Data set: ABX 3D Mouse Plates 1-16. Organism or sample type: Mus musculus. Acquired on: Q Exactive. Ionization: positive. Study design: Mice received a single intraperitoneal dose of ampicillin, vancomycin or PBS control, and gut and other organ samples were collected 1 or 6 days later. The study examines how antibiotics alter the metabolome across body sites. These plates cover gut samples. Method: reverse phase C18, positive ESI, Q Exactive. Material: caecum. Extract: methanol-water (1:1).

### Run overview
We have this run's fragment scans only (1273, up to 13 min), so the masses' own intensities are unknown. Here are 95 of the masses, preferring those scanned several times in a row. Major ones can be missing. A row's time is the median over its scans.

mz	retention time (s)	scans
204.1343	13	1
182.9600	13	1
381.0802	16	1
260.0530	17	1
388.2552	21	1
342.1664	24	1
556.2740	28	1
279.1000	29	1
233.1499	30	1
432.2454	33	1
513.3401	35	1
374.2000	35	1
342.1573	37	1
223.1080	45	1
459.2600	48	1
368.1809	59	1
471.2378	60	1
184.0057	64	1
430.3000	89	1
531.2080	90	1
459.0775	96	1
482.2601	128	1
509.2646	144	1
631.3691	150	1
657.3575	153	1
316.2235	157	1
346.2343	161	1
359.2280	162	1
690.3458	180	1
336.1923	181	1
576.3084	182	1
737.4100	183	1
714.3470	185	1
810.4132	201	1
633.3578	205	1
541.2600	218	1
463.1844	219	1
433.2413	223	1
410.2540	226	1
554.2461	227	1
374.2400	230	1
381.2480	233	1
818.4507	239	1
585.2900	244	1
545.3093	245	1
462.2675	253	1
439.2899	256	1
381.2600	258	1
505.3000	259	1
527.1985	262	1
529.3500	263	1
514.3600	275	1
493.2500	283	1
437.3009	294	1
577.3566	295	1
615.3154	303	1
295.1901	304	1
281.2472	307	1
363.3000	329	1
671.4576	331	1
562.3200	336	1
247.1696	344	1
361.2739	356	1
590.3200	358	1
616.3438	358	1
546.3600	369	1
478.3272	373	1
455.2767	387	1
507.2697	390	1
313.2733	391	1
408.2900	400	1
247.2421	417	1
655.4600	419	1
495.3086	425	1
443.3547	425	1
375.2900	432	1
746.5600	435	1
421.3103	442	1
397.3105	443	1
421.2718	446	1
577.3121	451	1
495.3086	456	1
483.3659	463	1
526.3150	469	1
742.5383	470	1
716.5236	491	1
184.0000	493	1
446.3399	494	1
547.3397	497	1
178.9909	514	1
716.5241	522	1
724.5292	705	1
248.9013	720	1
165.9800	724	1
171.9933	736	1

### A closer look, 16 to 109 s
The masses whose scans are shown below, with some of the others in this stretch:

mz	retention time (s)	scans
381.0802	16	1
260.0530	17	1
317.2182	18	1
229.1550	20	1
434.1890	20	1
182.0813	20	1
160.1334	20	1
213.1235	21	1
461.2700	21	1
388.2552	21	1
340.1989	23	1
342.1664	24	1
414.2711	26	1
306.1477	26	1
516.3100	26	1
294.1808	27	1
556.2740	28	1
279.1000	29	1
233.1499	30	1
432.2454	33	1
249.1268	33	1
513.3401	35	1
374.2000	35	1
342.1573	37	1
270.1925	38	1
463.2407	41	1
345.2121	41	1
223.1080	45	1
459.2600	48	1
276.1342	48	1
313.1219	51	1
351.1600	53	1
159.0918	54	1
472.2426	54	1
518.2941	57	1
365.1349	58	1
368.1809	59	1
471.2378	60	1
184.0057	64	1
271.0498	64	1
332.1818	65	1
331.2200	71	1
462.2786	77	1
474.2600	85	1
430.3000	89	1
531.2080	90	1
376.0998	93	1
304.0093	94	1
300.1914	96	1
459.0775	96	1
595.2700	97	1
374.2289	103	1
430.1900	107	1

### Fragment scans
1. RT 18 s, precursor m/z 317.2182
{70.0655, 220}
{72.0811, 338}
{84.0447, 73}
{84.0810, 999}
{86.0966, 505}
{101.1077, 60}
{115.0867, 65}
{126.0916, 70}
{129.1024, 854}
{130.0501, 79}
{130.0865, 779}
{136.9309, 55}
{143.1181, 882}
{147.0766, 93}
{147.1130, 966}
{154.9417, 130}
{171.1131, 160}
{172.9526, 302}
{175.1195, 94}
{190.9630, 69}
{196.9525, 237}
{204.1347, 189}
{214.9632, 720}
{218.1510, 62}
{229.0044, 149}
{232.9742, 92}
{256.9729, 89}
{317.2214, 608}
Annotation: Fragments: 147.1130 C6H15N2O2+, 143.1181 C7H15N2O+, 84.0810 C5H10N+. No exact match. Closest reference: isoleucylisoleucyllysine, CCC(C)C(N)C(=O)NC(C(=O)NC(CCCCN)C(=O)O)C(C)CC ([M+H]+ 373.2809), shifted by -56.0626 (-C4H8). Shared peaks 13, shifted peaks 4. Likely C14H28N4O4, observed as [M+H]+. The link is tentative.

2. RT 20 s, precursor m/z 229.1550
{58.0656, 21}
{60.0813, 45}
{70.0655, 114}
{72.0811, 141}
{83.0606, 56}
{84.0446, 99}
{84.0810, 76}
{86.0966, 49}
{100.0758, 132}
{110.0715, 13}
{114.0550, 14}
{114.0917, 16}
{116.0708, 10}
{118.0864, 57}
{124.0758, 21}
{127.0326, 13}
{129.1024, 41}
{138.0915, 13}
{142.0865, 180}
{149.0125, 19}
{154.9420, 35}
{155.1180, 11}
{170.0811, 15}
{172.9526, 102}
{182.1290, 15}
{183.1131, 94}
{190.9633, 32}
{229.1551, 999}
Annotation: Peaks explained: 142.0865 C7H12NO2+, 100.0758 C5H10NO+, 72.0811 C4H10N+. The ion is C11H21N2O3+. Estimated probability 1.00. Likely class: Carboxylic acids and derivatives.

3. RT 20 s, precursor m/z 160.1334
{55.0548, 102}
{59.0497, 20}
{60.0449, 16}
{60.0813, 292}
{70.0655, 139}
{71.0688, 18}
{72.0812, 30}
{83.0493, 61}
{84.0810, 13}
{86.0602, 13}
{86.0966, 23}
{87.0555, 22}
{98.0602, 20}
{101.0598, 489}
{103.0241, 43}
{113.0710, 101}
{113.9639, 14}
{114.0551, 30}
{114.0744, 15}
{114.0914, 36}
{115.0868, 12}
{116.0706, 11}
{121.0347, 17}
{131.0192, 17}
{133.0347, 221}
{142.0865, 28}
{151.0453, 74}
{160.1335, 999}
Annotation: Fragment formulas: 101.0598 C5H9O2+, 60.0813 C3H10N+. The ion is C8H18NO2+. Estimated probability 1.00.

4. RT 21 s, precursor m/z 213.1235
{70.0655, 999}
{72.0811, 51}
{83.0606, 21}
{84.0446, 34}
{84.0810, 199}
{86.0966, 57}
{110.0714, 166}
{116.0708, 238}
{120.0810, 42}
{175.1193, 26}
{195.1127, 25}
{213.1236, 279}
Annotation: The ion is C10H17N2O3+. Estimated probability 1.00. Likely class: Carboxylic acids and derivatives. May be an in-source fragment.

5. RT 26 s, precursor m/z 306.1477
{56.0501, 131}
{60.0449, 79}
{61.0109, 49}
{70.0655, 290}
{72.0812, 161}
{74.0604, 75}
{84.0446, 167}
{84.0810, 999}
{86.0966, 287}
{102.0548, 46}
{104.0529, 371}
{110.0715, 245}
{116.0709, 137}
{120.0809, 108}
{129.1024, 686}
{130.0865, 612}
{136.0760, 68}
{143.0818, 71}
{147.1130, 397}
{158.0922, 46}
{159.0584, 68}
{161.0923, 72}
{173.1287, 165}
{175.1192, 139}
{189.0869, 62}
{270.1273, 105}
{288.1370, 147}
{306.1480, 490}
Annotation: Fragments: 129.1024 C6H13N2O+, 84.0810 C5H10N+. Ion C12H24N3O4S+, likely [M+H]+ of C12H23N3O4S; structure open. Estimated probability 0.96.
Structure candidates for C12H23N3O4S [M+H]+, most likely first: CSCCC(NC=O)C(=O)NC(CCCCN)C(=O)O (in silico), p=0.20; other, p=0.80

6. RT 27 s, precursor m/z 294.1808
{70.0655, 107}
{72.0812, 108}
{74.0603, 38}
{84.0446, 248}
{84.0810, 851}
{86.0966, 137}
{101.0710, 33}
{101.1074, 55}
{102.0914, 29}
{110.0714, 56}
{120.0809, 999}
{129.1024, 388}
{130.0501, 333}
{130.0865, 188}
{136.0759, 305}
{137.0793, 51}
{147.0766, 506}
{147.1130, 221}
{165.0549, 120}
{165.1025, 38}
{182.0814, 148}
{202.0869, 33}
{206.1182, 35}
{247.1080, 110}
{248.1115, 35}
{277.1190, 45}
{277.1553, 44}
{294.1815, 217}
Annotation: Assigned product ions: 147.0766 C5H11N2O3+, 120.0809 C8H10N+, 84.0810 C5H10N+. The ion is C15H24N3O3+. Estimated probability 1.00. Likely class: Carboxylic acids and derivatives.

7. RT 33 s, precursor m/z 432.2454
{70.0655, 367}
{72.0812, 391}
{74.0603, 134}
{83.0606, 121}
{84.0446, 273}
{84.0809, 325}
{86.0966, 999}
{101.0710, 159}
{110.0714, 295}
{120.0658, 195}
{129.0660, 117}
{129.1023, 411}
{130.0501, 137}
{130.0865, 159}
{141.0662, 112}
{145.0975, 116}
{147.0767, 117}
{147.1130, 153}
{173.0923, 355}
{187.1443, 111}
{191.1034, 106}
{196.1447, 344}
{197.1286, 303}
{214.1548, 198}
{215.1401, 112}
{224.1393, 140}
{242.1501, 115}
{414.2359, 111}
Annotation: Fragment formulas: 129.1023 C6H13N2O+, 86.0966 C5H12N+, 72.0812 C4H10N+. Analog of glutaminylleucyllysine (CC(C)CC(NC(=O)C(N)CCC(N)=O)C(=O)NC(CCCCN)C(=O)O); mass difference +43.9898, +CO2. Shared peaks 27, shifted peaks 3. So [M+H]+ of C18H33N5O7. Treat the relationship as a lead only.

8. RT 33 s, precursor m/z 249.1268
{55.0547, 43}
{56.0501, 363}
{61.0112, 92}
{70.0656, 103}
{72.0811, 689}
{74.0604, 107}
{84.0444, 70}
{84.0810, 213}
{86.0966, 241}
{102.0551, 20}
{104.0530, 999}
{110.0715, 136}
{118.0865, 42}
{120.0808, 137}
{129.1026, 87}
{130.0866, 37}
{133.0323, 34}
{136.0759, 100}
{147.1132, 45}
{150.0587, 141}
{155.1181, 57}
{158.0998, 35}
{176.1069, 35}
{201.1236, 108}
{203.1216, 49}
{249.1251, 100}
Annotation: Assigned ions: 104.0530 C4H10NS+, 72.0811 C4H10N+. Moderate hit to met-val, CSCCC(N)C(=O)NC(C(=O)O)C(C)C; C10H20N2O3S as [M+H]+. The formula is firmer than the structure.

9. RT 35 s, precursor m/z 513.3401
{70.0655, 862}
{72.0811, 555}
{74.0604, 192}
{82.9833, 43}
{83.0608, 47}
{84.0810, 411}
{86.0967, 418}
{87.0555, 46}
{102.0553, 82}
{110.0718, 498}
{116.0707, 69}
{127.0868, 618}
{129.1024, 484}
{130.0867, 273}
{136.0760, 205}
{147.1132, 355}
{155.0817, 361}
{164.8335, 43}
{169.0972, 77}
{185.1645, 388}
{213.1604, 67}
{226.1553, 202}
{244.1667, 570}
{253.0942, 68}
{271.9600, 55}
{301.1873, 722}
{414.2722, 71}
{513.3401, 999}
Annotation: Peaks explained: 301.1873 C13H25N4O4+, 127.0868 C6H11N2O+, 70.0655 C4H8N+. Ion C24H45N6O6+, likely [M+H]+ of C24H44N6O6; structure open. Estimated probability 0.95. Likely class: Polypeptides.

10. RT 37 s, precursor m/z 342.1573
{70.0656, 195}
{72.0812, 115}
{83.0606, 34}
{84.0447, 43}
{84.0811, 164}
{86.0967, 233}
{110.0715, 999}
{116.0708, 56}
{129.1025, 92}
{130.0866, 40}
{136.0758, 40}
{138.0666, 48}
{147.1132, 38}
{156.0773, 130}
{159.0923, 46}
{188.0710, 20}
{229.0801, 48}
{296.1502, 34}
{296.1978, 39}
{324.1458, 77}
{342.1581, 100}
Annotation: Peaks explained: 324.1458 C17H18N5O2+, 156.0773 C6H10N3O2+, 138.0666 C6H8N3O+, 110.0715 C5H8N3+. Level 3: C17H19N5O3 | [M+H]+ | His Trp from METLIN or isomer | NC(Cc1c[nH]cn1)C(=O)NC(Cc1c[nH]c2ccccc12)C(=O)O. (Organic acids and derivatives > Carboxylic acids and derivatives)

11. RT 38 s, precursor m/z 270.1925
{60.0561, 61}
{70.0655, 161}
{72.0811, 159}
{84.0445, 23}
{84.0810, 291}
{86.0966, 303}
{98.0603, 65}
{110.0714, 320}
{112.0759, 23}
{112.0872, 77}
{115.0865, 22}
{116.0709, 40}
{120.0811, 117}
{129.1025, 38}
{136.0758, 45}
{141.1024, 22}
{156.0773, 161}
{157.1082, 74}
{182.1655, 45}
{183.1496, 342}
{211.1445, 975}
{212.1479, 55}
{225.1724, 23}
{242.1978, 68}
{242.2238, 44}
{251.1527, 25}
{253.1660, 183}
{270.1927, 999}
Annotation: Fragments: 211.1445 C11H19N2O2+, 183.1496 C10H19N2O+, 110.0714 C5H8N3+, 86.0966 C5H12N+. Ion C12H24N5O2+, likely [M+H]+ of C12H23N5O2; structure open. Estimated probability 0.96.
Structure candidates for C12H23N5O2 [M+H]+, most likely first: cyclo(L-Leu-Arg), CC(C)CC1NC(=O)C(CCCNC(=N)N)NC1=O, p=0.19; CCC(C)C1NC(=O)C(CCCNC(=N)N)NC1=O (in silico), p=0.07; other, p=0.74

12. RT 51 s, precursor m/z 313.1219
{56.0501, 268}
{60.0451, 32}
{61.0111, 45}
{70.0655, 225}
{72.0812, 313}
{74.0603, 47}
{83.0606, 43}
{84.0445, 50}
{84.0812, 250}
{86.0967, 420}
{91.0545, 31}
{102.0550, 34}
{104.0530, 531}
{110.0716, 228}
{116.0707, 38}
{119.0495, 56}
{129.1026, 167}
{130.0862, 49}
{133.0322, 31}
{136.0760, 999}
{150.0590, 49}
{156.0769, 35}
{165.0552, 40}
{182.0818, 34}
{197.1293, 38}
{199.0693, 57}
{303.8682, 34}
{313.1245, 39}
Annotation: Peaks explained: 136.0760 C8H10NO+, 104.0530 C4H10NS+, 86.0967 C5H12N+, 84.0812 C5H10N+, 72.0812 C4H10N+, 56.0501 C3H6N+. [M+H]+ of C14H20N2O4S; a weak lead is Tyr-Met, CSCCC(NC(=O)C(N)Cc1ccc(O)cc1)C(=O)O or something close to it. Estimated probability 0.62. Likely class: Carboxylic acids and derivatives.

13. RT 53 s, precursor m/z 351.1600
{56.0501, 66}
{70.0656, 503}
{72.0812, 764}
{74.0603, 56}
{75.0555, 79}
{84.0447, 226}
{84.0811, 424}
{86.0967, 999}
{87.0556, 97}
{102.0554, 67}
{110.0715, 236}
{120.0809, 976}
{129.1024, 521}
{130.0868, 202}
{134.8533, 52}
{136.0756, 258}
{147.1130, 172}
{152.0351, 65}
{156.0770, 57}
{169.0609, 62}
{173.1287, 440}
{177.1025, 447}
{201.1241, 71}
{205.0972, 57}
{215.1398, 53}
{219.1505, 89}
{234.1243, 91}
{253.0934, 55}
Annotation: Formula candidates: C15H23N6O2S+ 0.32. Fragments with one fitting formula: 129.1024 C6H13N2O+, 120.0809 C8H10N+, 86.0967 C5H12N+, 72.0812 C4H10N+, 70.0656 C4H8N+.

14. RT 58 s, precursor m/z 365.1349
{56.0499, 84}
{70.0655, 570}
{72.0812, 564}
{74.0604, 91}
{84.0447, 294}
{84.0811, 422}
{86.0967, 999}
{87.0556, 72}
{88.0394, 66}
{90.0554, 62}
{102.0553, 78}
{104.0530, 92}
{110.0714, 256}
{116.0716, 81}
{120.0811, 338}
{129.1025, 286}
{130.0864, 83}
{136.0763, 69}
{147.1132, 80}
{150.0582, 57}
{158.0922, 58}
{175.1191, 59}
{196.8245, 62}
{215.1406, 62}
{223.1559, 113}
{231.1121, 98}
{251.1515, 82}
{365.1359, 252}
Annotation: Best ion formula, uncertain: C17H21N2O7+. Another ion of the same compound would help confirm this. Estimated probability 0.88.

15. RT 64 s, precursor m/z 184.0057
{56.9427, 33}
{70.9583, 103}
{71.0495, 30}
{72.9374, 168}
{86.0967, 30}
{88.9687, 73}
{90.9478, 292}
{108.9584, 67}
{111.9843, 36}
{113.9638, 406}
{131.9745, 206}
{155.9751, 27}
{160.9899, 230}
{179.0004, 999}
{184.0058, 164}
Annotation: Reads as inorganic or metal-containing ion. Estimated probability 0.80.

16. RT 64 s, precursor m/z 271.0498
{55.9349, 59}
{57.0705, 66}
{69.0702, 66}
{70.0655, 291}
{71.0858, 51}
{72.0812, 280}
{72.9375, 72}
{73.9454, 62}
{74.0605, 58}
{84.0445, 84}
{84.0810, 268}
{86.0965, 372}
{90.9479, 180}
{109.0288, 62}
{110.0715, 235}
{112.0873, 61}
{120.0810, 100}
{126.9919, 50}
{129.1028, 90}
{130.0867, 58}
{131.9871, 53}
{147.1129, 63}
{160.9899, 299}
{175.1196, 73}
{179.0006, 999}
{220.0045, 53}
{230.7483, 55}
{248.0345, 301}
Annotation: Reads as iron adduct ion (FeC10H17NO4+). Estimated probability 0.55.

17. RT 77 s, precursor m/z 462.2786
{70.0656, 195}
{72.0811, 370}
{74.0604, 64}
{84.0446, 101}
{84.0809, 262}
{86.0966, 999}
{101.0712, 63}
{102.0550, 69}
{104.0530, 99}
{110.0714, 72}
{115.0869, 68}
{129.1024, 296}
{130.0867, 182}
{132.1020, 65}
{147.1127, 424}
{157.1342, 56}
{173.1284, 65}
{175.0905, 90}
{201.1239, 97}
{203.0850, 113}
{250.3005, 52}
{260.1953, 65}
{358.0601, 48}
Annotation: Formula candidates: C25H40N3O3S+ 0.62. The first would be C25H39N3O3S as [M+H]+. Assuming C25H40N3O3S+: fragments: 147.1127 C6H15N2O2+, 86.0966 C5H12N+.

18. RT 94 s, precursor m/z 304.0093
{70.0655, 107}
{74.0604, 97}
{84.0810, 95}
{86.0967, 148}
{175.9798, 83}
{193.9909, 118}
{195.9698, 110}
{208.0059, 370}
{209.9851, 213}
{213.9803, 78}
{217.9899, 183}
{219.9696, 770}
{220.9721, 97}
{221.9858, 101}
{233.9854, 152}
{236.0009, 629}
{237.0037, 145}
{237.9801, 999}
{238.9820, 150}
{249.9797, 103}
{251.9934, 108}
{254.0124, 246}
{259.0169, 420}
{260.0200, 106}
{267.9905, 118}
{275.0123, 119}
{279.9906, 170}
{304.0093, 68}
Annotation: Fragments with one fitting formula: 86.0967 C5H12N+, 84.0810 C5H10N+, 74.0604 C3H8NO+, 70.0655 C4H8N+.

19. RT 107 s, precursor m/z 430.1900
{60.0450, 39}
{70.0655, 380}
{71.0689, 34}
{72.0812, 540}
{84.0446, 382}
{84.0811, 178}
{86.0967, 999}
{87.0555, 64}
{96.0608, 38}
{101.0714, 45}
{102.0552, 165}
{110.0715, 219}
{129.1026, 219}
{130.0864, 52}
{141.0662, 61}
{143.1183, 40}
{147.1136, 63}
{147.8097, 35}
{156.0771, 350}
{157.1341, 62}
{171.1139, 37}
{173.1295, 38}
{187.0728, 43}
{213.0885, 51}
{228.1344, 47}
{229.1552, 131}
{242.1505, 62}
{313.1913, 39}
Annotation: Fragments with one fitting formula: 156.0771 C6H10N3O2+, 86.0967 C5H12N+, 84.0446 C4H6NO+, 72.0812 C4H10N+, 70.0655 C4H8N+.

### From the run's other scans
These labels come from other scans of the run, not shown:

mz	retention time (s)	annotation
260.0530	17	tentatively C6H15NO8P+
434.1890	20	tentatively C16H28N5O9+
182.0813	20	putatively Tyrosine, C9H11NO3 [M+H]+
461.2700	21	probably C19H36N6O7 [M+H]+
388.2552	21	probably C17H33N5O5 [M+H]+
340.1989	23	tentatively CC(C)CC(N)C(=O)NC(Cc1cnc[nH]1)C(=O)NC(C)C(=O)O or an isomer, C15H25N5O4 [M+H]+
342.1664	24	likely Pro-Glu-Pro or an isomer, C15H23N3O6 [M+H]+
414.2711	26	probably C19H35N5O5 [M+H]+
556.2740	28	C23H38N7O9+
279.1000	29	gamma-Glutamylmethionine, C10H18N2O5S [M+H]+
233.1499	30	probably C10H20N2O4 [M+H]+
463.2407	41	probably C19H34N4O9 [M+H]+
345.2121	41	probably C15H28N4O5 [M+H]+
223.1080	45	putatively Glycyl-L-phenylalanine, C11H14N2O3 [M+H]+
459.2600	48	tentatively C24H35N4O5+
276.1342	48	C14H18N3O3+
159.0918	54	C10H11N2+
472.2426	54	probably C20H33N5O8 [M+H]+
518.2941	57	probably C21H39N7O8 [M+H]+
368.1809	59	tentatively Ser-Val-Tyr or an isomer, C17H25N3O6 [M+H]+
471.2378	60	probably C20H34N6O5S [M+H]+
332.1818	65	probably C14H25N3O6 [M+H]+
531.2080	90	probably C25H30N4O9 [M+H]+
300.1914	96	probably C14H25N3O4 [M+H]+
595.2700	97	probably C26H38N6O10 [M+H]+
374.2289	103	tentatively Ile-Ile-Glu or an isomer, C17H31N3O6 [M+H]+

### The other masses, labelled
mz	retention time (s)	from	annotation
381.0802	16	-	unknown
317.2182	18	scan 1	probably C14H28N4O4 [M+H]+
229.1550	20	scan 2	C11H21N2O3+
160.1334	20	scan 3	C8H18NO2+
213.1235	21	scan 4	C10H17N2O3+
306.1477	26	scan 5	probably C12H23N3O4S [M+H]+
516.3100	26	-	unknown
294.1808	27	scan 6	C15H24N3O3+
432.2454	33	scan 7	probably C18H33N5O7 [M+H]+
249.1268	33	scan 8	tentatively met-val or an isomer, C10H20N2O3S [M+H]+
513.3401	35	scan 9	probably C24H44N6O6 [M+H]+
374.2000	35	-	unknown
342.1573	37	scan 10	tentatively His Trp from METLIN or an isomer, C17H19N5O3 [M+H]+
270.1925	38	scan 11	probably C12H23N5O2 [M+H]+
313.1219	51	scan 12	tentatively Tyr-Met or an isomer, C14H20N2O4S [M+H]+
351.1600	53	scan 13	unknown
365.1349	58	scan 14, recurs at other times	tentatively C17H21N2O7+ (perhaps background, or a peak's tail)
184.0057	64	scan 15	probably an inorganic or metal-containing ion
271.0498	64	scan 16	probably an iron adduct ion
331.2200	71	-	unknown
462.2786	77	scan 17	unknown
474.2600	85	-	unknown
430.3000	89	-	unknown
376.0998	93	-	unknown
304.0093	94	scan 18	unknown
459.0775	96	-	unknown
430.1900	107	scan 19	unknown